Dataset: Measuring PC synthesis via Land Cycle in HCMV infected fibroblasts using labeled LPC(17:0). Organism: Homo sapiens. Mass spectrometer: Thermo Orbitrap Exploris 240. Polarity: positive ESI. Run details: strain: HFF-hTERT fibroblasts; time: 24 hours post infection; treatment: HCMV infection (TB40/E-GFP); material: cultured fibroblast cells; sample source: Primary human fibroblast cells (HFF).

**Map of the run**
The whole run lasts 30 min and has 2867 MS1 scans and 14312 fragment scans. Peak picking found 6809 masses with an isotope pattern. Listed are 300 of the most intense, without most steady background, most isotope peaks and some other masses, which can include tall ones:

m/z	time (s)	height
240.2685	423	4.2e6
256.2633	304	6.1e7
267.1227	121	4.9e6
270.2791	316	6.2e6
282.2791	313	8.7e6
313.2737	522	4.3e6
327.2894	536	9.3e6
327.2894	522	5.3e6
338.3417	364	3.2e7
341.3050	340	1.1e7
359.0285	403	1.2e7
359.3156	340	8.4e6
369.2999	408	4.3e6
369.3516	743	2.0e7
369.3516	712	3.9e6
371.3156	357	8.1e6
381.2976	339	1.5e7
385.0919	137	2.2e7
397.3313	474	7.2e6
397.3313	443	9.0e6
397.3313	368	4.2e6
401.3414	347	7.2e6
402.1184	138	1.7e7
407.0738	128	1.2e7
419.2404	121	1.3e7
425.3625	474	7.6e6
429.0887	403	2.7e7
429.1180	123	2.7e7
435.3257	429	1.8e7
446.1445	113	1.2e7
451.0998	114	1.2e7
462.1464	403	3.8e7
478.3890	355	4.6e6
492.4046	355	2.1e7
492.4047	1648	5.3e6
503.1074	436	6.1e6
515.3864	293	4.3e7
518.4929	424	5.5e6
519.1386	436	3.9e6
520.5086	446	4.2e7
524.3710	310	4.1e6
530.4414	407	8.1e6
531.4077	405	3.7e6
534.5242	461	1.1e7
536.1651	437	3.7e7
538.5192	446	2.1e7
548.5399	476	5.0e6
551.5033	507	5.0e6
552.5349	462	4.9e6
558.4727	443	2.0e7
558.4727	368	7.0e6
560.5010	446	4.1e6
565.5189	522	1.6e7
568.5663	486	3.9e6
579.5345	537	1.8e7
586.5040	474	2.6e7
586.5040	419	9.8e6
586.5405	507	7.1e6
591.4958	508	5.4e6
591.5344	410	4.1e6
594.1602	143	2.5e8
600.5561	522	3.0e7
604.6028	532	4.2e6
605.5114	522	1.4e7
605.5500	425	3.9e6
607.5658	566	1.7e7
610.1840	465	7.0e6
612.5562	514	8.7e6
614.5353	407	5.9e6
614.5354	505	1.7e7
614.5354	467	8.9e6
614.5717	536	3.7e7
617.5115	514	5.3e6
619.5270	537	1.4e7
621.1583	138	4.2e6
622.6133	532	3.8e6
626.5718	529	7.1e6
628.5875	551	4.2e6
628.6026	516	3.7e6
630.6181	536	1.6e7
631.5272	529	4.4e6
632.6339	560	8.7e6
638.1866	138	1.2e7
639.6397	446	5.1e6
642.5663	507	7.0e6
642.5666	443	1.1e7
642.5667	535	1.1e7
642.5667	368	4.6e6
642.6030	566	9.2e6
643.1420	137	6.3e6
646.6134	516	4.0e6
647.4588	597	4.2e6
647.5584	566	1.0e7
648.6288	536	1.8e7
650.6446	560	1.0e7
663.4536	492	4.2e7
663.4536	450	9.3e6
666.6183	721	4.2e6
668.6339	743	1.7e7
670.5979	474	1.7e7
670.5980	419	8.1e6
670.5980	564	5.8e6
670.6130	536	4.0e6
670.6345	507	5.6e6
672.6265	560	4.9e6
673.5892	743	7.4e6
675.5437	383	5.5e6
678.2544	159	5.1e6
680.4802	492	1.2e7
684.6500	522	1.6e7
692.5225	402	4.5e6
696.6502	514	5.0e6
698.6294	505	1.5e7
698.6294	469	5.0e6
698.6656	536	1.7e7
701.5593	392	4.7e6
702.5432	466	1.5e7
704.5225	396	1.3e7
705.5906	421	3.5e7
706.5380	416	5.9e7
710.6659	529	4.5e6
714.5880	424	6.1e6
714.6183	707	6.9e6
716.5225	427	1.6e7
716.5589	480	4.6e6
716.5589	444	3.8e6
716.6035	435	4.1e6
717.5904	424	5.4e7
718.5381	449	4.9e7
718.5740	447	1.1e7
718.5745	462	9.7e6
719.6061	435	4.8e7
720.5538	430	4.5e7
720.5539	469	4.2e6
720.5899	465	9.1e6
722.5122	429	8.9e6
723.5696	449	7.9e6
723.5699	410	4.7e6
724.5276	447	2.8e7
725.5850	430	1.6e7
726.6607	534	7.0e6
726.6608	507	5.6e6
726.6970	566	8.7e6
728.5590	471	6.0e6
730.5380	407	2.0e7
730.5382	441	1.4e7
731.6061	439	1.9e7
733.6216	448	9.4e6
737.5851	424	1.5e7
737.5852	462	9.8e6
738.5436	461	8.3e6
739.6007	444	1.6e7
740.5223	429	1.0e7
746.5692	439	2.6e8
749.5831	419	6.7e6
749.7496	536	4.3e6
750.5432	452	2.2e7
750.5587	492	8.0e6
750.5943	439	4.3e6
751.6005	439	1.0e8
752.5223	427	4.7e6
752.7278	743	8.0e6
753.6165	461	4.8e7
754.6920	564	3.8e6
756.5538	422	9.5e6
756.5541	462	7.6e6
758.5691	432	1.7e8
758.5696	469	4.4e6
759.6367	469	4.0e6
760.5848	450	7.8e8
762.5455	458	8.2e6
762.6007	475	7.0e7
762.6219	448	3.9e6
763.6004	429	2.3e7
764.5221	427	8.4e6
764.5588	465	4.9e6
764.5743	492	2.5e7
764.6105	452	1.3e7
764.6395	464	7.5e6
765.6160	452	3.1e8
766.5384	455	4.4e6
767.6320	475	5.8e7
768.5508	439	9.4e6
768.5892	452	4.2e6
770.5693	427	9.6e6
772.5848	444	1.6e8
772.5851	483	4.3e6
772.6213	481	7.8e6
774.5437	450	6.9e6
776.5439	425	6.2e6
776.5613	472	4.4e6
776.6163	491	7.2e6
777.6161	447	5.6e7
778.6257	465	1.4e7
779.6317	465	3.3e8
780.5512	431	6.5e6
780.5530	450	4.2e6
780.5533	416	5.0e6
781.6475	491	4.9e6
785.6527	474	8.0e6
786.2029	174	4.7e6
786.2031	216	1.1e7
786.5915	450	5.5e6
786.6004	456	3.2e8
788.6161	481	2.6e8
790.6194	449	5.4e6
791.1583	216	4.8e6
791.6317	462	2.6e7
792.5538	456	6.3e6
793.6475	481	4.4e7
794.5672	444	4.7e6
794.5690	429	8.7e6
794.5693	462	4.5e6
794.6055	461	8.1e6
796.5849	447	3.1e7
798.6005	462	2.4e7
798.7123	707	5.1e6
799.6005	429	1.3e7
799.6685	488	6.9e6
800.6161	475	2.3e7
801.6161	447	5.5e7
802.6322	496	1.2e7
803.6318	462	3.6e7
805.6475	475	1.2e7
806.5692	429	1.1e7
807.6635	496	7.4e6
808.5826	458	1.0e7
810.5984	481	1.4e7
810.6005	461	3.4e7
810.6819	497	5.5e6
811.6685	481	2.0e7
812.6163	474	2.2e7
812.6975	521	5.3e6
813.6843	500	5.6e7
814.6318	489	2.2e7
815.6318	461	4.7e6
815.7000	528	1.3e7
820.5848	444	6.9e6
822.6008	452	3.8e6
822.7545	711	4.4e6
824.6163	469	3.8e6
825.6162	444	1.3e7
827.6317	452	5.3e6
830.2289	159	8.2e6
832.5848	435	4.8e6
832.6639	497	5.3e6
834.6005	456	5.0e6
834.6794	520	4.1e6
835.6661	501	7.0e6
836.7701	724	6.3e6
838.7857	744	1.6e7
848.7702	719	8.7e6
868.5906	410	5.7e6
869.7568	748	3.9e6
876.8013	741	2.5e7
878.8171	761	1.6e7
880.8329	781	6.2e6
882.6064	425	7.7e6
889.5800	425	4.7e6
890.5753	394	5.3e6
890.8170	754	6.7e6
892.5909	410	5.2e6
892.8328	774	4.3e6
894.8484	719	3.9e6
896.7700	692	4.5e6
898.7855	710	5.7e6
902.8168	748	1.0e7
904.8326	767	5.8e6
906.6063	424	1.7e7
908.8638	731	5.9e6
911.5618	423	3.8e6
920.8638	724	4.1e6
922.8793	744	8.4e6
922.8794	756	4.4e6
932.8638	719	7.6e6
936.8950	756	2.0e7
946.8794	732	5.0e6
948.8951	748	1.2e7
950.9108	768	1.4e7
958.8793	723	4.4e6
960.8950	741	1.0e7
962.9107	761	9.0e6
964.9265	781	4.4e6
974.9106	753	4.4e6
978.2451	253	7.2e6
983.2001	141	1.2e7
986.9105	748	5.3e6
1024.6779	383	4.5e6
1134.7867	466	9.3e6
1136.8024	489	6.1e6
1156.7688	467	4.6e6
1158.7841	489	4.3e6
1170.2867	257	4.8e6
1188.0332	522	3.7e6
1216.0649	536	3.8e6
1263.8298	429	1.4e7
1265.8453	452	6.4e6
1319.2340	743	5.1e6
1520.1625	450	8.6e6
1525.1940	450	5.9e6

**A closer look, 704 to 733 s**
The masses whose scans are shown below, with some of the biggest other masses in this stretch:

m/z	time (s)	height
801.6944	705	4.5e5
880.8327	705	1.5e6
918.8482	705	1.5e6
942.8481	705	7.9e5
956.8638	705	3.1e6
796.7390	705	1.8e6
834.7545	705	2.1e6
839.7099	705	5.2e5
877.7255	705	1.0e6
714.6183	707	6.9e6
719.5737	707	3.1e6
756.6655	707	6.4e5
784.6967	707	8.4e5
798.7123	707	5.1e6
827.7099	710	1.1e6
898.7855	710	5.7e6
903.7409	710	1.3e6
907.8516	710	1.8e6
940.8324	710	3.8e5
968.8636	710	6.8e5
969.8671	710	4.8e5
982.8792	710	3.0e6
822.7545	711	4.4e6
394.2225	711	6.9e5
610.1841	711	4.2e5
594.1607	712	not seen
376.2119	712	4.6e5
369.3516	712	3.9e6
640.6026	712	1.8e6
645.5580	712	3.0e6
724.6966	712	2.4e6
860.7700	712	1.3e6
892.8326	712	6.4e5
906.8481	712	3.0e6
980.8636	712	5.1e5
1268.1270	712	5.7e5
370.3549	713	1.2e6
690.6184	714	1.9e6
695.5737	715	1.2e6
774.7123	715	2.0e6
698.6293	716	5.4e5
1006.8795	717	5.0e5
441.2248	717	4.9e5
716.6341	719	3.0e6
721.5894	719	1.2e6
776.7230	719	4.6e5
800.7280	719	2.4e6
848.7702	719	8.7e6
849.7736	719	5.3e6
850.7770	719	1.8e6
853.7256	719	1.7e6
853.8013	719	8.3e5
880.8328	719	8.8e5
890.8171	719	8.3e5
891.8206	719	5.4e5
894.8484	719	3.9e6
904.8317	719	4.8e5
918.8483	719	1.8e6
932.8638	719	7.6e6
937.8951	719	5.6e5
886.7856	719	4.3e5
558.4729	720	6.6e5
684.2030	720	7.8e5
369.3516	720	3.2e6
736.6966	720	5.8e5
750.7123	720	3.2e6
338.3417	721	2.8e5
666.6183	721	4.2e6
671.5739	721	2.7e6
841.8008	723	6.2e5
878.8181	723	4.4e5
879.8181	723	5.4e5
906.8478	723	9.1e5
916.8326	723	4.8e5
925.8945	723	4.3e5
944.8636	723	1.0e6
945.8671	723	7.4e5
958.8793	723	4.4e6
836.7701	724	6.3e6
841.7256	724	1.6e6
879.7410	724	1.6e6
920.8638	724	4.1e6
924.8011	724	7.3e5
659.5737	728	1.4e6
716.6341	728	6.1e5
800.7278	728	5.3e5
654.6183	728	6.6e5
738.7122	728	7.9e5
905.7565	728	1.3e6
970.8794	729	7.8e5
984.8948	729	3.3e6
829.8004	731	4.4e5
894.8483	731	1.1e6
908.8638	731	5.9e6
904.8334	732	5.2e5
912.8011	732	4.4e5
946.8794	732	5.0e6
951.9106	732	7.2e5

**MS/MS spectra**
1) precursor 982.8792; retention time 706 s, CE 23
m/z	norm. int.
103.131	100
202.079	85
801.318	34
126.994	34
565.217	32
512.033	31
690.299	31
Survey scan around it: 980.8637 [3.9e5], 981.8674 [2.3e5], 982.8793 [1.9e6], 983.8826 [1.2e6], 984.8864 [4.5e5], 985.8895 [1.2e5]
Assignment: Tentative composition C63H116NO6+. Some main peaks are unassigned, so the spectrum may be mixed.

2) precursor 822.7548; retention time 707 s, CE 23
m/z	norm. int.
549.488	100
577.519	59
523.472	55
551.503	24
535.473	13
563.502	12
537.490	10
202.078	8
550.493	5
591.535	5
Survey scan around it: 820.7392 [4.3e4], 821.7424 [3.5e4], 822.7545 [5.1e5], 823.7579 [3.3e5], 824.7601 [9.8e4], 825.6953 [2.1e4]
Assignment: Lipid: TG 48:1 (C51H96O6, [M+NH4]+).
Peak assignments:
  591.535 = C38H71O4+
  577.519 = C37H69O4+
  563.502 = C36H67O4+
  551.503 = C35H67O4+
  549.488 = C35H65O4+
  535.473 = C34H63O4+
  523.472 = C33H63O4+

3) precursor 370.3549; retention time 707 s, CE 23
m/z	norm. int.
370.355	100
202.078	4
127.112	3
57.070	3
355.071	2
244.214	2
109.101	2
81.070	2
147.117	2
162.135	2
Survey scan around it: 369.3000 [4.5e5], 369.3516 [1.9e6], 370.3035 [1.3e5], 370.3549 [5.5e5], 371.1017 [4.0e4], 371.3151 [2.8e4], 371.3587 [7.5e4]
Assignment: Ion formula C27H45+; adduct and structure open. What was isolated is the M+1 isotope of that ion.

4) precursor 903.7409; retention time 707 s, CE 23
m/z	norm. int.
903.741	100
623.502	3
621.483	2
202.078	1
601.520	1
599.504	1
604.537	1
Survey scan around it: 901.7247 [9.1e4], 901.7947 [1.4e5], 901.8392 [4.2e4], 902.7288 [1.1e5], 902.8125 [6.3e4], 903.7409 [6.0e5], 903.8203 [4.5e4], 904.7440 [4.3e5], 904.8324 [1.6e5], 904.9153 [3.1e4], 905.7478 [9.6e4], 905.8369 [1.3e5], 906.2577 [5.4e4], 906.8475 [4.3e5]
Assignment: Likely formula C57H100O6 ([M+Na]+, ion C57H100NaO6+). (p = 0.83).
Peak assignments:
  903.741 = C57H100NaO6+ (precursor)
  621.483 = C39H66NaO4+
  601.520 = C39H69O4+
  599.504 = C39H67O4+

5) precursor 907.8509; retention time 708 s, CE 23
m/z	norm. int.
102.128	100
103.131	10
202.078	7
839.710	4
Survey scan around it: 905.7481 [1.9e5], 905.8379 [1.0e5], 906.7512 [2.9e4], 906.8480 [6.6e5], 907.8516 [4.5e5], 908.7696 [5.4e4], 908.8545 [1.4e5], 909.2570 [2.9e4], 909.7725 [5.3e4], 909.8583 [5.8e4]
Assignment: Tentative composition C57H112NO6+. What was isolated is the M+1 isotope of that ion. (p = 0.70)

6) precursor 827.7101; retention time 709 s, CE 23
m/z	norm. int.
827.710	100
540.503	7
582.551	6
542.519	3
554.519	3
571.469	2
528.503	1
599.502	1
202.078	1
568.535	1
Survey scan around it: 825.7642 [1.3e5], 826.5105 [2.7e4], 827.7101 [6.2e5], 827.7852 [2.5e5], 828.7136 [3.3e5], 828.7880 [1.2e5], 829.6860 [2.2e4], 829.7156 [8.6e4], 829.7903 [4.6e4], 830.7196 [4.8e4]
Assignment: Comes out with scan 2, and together they fit one molecule, C51H96O6, as [M+NH4]+ there and [M+Na]+ here. So this ion is probably C51H96NaO6+.

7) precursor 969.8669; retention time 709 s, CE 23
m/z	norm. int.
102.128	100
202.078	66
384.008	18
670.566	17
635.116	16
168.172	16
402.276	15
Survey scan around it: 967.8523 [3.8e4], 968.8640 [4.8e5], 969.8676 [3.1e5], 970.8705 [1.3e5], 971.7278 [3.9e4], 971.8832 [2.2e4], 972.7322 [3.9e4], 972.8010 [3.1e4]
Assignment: Tentative composition C62H114NO6+. What was isolated is the M+1 isotope of that ion. (p = 0.80)

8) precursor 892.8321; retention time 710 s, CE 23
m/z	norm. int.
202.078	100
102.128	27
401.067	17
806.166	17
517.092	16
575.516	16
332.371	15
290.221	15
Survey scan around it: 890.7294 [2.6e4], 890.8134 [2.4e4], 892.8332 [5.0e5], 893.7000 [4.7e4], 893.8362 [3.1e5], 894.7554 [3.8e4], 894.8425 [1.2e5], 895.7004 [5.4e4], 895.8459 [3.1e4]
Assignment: Tentative composition C56H110NO6+.

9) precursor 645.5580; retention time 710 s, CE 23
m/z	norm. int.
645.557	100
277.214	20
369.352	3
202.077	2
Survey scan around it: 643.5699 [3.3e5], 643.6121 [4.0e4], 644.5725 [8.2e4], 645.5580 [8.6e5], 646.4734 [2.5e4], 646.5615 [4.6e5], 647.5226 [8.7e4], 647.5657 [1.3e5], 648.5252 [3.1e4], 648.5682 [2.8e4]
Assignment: A weak lead: CE 16:1, C43H74O2, [M+Na]+. This ion alone may not settle the call. (p = 0.66).
Peak assignments:
  645.557 = C43H74NaO2+ (precursor)
  369.352 = C27H45+
  277.214 = C16H30NaO2+

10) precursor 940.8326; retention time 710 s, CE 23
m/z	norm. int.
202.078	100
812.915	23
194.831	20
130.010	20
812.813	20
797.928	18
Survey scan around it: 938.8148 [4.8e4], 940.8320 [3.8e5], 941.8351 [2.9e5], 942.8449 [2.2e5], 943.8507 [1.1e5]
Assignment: Tentative composition C60H110NO6+.
Peak assignments:
  812.813 = C59H104+•

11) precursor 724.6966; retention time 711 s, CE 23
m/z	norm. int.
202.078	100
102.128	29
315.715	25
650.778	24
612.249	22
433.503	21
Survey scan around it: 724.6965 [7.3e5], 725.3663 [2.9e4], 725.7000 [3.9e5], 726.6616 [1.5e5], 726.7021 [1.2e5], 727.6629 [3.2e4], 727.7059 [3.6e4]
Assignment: Tentative composition C49H90NO2+.

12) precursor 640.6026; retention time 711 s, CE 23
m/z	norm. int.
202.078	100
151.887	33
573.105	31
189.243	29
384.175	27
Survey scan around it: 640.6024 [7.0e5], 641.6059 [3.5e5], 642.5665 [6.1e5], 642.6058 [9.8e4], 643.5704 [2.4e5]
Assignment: Appears at about the same time as scan 9, and together they fit one molecule, C43H74O2, as [M+Na]+ there and [M+NH4]+ here. So this ion is probably C43H78NO2+.

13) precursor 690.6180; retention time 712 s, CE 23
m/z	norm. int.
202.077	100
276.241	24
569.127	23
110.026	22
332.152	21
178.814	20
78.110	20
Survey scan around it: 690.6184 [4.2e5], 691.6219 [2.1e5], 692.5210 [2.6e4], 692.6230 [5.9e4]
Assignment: Tentative composition C47H80NO2+. This scan alone may not settle the call. Some main peaks are unassigned, so the spectrum may be mixed.

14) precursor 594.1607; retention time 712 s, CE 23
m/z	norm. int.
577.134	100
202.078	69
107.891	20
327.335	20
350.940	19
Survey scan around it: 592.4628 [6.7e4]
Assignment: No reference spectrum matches. Tentative formulas, best first: C27H34BrFN3O6+, score 0.15. Neutral losses: NH3 to 577.134.

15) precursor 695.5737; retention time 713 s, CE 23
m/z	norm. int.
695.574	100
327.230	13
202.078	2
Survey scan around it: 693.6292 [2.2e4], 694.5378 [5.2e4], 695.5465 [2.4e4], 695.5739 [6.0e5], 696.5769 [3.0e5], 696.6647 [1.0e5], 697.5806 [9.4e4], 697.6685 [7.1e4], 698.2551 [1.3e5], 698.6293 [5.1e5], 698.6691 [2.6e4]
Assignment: A weak lead: CE 20:4, C47H76O2, [M+Na]+. This ion alone may not settle the call. (p = 0.53).
Peak assignments:
  695.574 = C47H76NaO2+ (precursor)
  327.230 = C20H32NaO2+

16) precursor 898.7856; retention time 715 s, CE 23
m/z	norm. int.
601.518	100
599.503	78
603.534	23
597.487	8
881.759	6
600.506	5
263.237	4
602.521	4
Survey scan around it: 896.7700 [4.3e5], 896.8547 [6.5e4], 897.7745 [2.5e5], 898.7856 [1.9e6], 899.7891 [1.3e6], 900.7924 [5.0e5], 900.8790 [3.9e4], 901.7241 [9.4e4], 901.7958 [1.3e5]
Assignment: Comes out with scan 4, and together they fit one molecule, C57H100O6, as [M+Na]+ there and [M+NH4]+ here. triacylglycerol; TG 54:5; C57H100O6; [M+NH4]+.
Peak assignments:
  881.759 = C57H101O6+
  603.534 = C39H71O4+
  601.518 = C39H69O4+
  599.503 = C39H67O4+
  597.487 = C39H65O4+
  263.237 = C18H31O+

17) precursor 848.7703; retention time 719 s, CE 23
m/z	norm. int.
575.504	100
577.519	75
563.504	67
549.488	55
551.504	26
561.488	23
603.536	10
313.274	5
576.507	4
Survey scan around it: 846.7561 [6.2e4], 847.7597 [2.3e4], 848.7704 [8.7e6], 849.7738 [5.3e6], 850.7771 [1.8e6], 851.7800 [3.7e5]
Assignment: [M+NH4]+ of TG 50:2, C53H98O6 (rule-based lipid annotation). Sum composition; the individual chains are not resolved.
Peak assignments:
  603.536 = C39H71O4+
  577.519 = C37H69O4+
  575.504 = C37H67O4+
  563.504 = C36H67O4+
  561.488 = C36H65O4+
  551.504 = C35H67O4+
  549.488 = C35H65O4+
  313.274 = C19H37O3+

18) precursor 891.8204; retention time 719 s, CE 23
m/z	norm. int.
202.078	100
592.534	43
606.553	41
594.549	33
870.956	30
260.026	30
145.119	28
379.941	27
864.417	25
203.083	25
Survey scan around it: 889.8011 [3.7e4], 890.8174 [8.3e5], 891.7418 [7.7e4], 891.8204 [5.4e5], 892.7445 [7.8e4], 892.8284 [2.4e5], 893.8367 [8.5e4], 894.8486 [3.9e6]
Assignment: Tentative composition C56H108NO6+. What was isolated is the M+1 isotope of that ion.

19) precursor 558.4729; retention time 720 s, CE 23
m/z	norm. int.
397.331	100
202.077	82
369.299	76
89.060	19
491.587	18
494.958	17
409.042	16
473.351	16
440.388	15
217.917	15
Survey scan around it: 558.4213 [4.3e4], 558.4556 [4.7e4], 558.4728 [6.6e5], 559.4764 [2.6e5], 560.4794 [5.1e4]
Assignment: Likely formula C32H60O6 ([M+NH4]+, ion C32H64NO6+). (p = 0.96).
Possible structures for C32H60O6 [M+NH4]+ (probability):
  2,2-bis(octanoyloxymethyl)butyl decanoate, CCCCCCCCCC(=O)OCC(CC)(COC(=O)CCCCCCC)COC(=O)CCCCCCC (8%)
  something else (92%)
Peak assignments:
  440.388 = C30H50NO+
  397.331 = C24H45O4+
  369.299 = C22H41O4+

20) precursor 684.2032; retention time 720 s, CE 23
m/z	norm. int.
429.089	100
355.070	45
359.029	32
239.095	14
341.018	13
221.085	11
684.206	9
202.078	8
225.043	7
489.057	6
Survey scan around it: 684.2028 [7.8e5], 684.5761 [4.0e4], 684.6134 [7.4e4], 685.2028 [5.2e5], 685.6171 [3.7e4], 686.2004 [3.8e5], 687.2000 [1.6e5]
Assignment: Likely siloxane background ion. (p = 0.95)

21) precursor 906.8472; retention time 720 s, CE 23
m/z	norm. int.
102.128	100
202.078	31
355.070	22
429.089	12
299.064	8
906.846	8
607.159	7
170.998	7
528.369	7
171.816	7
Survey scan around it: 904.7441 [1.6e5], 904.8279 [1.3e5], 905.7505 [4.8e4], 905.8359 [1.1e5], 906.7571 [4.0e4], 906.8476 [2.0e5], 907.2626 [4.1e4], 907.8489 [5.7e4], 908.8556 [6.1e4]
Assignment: Tentative composition C57H112NO6+. (p = 0.85) Class: Glycerolipids.

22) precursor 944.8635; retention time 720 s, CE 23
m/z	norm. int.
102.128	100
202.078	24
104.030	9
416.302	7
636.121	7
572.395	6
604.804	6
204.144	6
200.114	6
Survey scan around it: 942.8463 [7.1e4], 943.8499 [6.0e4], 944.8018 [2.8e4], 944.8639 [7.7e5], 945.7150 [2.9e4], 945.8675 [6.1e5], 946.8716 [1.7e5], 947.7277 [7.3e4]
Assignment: Tentative composition C60H114NO6+. (p = 0.52).
Peak assignments:
  102.128 = C6H16N+

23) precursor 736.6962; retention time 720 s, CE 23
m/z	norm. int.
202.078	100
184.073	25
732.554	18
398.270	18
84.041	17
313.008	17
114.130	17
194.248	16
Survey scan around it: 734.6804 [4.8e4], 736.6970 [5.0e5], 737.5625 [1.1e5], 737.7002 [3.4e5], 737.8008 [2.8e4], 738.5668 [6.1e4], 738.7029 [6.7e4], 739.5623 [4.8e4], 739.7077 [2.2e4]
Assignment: Tentative composition C50H90NO2+. This scan alone may not settle the call. Some main peaks are unassigned, so the spectrum may be mixed.

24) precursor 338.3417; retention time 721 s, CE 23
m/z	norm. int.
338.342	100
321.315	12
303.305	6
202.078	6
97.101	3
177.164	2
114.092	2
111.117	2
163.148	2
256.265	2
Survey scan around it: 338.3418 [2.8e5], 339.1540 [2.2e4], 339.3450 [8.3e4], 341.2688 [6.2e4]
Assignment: A weak lead: FA 22:1 amide, C22H43NO, [M+H]+. (p = 0.53).
Peak assignments:
  338.342 = C22H44NO+ (precursor)
  321.315 = C22H41O+
  303.305 = C22H39+
  177.164 = C13H21+
  163.148 = C12H19+
  114.092 = C6H12NO+
  111.117 = C8H15+
  97.101 = C7H13+

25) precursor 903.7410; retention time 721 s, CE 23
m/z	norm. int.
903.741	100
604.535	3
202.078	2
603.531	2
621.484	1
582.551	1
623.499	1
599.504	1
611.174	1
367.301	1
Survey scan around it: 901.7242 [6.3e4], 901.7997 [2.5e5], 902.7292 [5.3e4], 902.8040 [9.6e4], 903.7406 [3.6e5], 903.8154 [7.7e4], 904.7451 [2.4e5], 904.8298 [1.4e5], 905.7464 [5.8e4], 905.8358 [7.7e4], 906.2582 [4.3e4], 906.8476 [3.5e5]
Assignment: Elutes with scan 16, and together they fit one molecule, C57H100O6, as [M+NH4]+ there and [M+Na]+ here. So this ion is probably C57H100NaO6+.
Peak assignments:
  903.741 = C57H100NaO6+ (precursor)
  623.499 = C39H68NaO4+
  621.484 = C39H66NaO4+
  603.531 = C37H72NaO4+
  599.504 = C39H67O4+

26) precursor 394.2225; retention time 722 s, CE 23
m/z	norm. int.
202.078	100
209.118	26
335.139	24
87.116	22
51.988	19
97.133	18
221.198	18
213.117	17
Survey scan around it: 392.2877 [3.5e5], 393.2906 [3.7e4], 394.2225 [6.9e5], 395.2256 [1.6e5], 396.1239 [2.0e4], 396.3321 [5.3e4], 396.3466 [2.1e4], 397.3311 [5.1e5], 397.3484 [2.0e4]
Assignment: Tentative composition C21H32NO6+. This scan alone may not settle the call. (p = 0.72).
Peak assignments:
  209.118 = C12H17O3+
  87.116 = C6H15+

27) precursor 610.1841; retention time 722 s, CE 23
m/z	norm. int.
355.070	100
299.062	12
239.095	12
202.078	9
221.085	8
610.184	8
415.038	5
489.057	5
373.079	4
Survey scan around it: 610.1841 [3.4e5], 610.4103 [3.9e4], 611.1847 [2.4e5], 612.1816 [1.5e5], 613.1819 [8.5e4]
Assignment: Likely siloxane background ion. (p = 0.95)

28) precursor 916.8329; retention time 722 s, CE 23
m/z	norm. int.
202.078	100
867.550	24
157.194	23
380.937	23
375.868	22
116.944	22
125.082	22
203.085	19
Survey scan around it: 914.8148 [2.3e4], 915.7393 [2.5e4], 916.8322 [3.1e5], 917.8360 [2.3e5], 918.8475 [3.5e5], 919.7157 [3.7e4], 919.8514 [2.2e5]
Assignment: Tentative composition C58H110NO6+.

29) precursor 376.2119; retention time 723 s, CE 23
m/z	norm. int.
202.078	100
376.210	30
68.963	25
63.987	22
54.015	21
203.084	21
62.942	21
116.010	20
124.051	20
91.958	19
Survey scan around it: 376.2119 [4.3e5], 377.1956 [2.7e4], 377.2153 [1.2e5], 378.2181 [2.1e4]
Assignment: Tentative composition C21H30NO5+. This scan alone may not settle the call.

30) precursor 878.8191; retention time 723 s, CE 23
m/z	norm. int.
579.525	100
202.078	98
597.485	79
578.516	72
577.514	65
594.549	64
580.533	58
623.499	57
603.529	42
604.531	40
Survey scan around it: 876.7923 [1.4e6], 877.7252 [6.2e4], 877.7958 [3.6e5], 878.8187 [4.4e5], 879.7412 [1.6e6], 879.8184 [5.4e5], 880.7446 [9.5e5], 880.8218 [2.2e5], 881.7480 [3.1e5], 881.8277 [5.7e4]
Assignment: Tentative composition C55H108NO6+.

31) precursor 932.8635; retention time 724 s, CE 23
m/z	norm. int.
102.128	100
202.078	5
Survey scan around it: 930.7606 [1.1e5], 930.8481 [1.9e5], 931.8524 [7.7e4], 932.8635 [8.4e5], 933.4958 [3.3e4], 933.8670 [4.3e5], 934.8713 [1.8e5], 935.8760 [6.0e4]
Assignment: Tentative composition C59H114NO6+. (p = 0.82)

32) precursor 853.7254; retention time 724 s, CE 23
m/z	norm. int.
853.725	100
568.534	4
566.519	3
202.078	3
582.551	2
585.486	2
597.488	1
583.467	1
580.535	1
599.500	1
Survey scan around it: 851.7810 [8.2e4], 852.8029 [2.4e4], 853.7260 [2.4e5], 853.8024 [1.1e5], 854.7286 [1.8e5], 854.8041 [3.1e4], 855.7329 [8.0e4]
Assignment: Elutes with scan 17, and the two masses fit one molecule, C53H98O6, as [M+NH4]+ there and [M+Na]+ here. So this ion is probably C53H98NaO6+.

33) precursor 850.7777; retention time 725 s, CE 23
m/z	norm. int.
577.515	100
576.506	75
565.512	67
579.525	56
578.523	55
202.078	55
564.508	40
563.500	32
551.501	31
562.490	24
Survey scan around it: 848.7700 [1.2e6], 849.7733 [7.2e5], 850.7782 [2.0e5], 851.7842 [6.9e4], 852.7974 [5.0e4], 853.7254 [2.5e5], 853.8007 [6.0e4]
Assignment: Tentative composition C53H102NO6+. What was isolated is the M+2 isotope of that ion.

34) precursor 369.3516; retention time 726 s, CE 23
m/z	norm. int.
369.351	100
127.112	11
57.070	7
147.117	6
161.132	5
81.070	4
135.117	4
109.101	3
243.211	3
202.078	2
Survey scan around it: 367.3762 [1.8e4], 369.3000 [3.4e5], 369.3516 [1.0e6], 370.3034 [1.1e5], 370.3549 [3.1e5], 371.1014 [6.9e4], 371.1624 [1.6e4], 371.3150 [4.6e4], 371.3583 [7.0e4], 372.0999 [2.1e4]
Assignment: Ion formula C27H45+; adduct and structure open. (p = 1.00).
Peak assignments:
  369.351 = C27H45+ (precursor)
  243.211 = C18H27+
  161.132 = C12H17+
  147.117 = C11H15+
  135.117 = C10H15+
  109.101 = C8H13+
  81.070 = C6H9+
  57.070 = C4H9+

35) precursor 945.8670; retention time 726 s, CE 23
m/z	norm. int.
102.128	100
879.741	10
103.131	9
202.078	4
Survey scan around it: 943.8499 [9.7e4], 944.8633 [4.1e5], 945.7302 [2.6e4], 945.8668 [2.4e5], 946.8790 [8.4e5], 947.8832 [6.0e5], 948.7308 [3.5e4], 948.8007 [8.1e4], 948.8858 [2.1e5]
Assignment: Tentative composition C60H114NO6+. What was isolated is the M+1 isotope of that ion. (p = 0.88)

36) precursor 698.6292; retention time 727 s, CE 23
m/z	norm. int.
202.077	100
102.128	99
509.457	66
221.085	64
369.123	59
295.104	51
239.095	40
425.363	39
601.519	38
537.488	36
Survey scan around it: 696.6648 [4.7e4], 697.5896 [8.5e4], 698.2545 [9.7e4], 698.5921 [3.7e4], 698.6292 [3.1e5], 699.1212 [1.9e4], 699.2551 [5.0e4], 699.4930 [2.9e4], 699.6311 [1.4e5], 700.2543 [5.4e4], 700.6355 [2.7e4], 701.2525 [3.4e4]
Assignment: Ion formula C42H84NO6+; adduct and structure open.

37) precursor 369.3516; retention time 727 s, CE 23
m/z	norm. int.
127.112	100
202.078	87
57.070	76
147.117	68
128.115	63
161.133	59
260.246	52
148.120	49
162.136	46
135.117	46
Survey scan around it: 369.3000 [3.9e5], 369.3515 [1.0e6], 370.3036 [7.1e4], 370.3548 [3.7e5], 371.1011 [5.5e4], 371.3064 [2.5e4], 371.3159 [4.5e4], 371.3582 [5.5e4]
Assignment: Tentative composition C27H45+. This scan alone may not settle the call. Some main peaks are unassigned, so the spectrum may be mixed.

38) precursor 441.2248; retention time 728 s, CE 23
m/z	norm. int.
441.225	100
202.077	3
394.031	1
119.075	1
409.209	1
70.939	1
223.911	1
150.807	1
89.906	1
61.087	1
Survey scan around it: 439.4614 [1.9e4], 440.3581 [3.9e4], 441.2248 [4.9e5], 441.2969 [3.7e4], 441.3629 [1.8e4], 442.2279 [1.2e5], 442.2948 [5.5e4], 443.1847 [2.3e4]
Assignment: Tentative composition C24H34NaO6+. This ion alone may not settle the call.

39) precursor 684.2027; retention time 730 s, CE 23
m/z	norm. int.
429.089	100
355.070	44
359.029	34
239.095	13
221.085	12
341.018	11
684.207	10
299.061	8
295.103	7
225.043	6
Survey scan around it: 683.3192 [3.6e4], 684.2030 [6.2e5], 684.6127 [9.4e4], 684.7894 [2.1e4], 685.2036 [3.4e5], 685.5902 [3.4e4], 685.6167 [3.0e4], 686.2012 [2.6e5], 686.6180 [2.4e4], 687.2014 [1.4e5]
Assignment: Likely siloxane background ion. (p = 0.95)

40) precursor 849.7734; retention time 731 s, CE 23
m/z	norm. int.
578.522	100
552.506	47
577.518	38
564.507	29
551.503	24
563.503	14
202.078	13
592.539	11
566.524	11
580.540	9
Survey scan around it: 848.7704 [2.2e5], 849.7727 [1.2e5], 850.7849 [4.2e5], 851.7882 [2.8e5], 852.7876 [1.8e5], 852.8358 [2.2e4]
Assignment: Tentative composition C53H102NO6+. What was isolated is the M+1 isotope of that ion.

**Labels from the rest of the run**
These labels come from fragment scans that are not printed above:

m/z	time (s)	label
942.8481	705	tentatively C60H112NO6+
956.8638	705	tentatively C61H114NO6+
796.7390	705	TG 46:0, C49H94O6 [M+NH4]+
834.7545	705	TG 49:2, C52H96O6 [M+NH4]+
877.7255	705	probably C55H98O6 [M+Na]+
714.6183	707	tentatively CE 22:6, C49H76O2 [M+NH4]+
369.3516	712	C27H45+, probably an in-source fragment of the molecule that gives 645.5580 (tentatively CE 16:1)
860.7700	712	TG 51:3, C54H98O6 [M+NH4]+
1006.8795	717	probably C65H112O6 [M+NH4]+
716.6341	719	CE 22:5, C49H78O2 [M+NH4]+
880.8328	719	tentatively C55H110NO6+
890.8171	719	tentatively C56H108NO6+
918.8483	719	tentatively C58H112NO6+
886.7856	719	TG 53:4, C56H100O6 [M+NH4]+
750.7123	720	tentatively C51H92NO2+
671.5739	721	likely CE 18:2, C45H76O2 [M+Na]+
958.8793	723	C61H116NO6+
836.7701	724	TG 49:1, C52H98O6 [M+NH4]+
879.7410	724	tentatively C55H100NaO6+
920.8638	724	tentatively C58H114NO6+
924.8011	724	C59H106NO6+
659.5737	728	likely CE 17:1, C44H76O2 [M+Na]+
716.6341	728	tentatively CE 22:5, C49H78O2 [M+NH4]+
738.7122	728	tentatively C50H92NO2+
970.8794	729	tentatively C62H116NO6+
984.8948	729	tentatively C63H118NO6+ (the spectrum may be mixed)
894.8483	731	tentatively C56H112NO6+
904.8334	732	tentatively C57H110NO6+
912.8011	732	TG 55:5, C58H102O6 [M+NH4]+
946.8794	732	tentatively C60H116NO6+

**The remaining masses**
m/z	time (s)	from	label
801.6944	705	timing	probably [M+Na]+ of the molecule that gives 796.7390 (TG 46:0)
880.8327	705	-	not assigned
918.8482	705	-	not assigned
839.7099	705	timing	probably [M+Na]+ of the molecule that gives 834.7545 (TG 49:2)
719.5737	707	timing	probably [M+Na]+ of the molecule that gives 714.6183 (tentatively CE 22:6)
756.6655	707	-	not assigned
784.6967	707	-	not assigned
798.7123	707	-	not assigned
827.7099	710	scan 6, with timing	probably [M+Na]+ of the molecule that gives 822.7545 (TG 48:1)
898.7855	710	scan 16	TG 54:5, C57H100O6 [M+NH4]+
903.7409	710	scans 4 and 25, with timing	probably [M+Na]+ of the molecule that gives 898.7855 (TG 54:5)
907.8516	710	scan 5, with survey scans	probably an isotope peak of 906.8481
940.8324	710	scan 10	tentatively C60H110NO6+
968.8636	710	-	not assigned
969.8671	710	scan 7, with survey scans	probably an isotope peak of 968.8636
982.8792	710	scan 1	tentatively C63H116NO6+ (the spectrum may be mixed)
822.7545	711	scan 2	TG 48:1, C51H96O6 [M+NH4]+
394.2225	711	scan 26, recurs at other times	tentatively C21H32NO6+ (perhaps background, or a peak's tail)
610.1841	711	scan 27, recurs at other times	probably a siloxane background ion (perhaps background, or a peak's tail)
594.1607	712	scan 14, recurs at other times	not assigned (perhaps background, or a peak's tail)
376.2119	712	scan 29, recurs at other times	tentatively C21H30NO5+ (perhaps background, or a peak's tail)
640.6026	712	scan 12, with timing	probably [M+NH4]+ of the molecule that gives 645.5580 (tentatively CE 16:1)
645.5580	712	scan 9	tentatively CE 16:1, C43H74O2 [M+Na]+
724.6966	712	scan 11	tentatively C49H90NO2+
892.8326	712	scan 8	tentatively C56H110NO6+
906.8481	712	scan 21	tentatively C57H112NO6+
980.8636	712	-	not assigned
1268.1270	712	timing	probably [2M+Na]+ of the molecule that gives 645.5580 (tentatively CE 16:1)
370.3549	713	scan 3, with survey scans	probably an isotope peak of 369.3516
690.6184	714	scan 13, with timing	probably [M+NH4]+ of the molecule that gives 695.5737 (tentatively CE 20:4)
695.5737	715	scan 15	tentatively CE 20:4, C47H76O2 [M+Na]+
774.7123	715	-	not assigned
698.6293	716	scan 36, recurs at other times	probably C42H84NO6+ (perhaps background, or a peak's tail)
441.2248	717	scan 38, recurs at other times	tentatively C24H34NaO6+ (perhaps background, or a peak's tail)
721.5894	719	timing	probably [M+Na]+ of the molecule that gives 716.6341 (CE 22:5)
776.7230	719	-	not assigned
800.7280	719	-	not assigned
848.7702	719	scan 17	TG 50:2, C53H98O6 [M+NH4]+
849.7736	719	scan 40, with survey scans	probably an isotope peak of 848.7702
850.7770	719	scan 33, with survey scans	probably an isotope peak of 848.7702
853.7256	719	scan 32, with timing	probably [M+Na]+ of the molecule that gives 848.7702 (TG 50:2)
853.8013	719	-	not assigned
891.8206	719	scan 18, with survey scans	probably an isotope peak of 890.8171
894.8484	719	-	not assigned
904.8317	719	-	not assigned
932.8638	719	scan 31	tentatively C59H114NO6+
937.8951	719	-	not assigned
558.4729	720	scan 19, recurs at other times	probably C32H60O6 [M+NH4]+ (perhaps background, or a peak's tail)
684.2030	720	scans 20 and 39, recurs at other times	probably a siloxane background ion (perhaps background, or a peak's tail)
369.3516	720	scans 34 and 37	C27H45+
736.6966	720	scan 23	tentatively C50H90NO2+ (the spectrum may be mixed)
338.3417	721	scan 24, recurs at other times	tentatively FA 22:1 amide, C22H43NO [M+H]+, usually a lab contaminant (perhaps background, or a peak's tail)
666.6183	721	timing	probably [M+NH4]+ of the molecule that gives 671.5739 (likely CE 18:2)
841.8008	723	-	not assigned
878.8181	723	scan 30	tentatively C55H108NO6+
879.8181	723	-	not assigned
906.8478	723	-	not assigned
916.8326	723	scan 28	tentatively C58H110NO6+
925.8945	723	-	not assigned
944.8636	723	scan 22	tentatively C60H114NO6+
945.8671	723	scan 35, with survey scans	probably an isotope peak of 944.8636
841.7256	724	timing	probably [M+Na]+ of the molecule that gives 836.7701 (TG 49:1)
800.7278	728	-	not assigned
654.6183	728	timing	probably [M+NH4]+ of the molecule that gives 659.5737 (likely CE 17:1)
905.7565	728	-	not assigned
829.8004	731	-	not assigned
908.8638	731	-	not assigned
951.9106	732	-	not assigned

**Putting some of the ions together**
- At 705 s, 2 masses probably come from one molecule, TG 49:2 (C52H96O6): 834.7545 [M+NH4]+ and 839.7099 [M+Na]+.
- At 705 s, 2 masses probably come from one molecule, TG 46:0 (C49H94O6): 796.7390 [M+NH4]+ and 801.6944 [M+Na]+.
- At 707 s, 2 masses probably come from one molecule, tentatively CE 22:6 (C49H76O2): 714.6183 [M+NH4]+ and 719.5737 [M+Na]+.
- At 710 s, 2 masses probably come from one molecule, TG 54:5 (C57H100O6): 898.7855 [M+NH4]+ and 903.7409 [M+Na]+.
- At 711 s, 2 masses probably come from one molecule, TG 48:1 (C51H96O6): 822.7545 [M+NH4]+ and 827.7099 [M+Na]+.
- At 712 s, 4 masses probably come from one molecule, tentatively CE 16:1 (C43H74O2): 645.5580 [M+Na]+, 640.6026 [M+NH4]+, 1268.1270 [2M+Na]+ and 369.3516 fragment.
- At 715 s, 2 masses probably come from one molecule, tentatively CE 20:4 (C47H76O2): 695.5737 [M+Na]+ and 690.6184 [M+NH4]+.
- At 719 s, 2 masses probably come from one molecule, TG 50:2 (C53H98O6): 848.7702 [M+NH4]+ and 853.7256 [M+Na]+.
- At 719 s, 2 masses probably come from one molecule, CE 22:5 (C49H78O2): 716.6341 [M+NH4]+ and 721.5894 [M+Na]+.
- At 721 s, 2 masses probably come from one molecule, likely CE 18:2 (C45H76O2): 671.5739 [M+Na]+ and 666.6183 [M+NH4]+.
- At 724 s, 2 masses probably come from one molecule, TG 49:1 (C52H98O6): 836.7701 [M+NH4]+ and 841.7256 [M+Na]+.
- At 728 s, 2 masses probably come from one molecule, likely CE 17:1 (C44H76O2): 659.5737 [M+Na]+ and 654.6183 [M+NH4]+.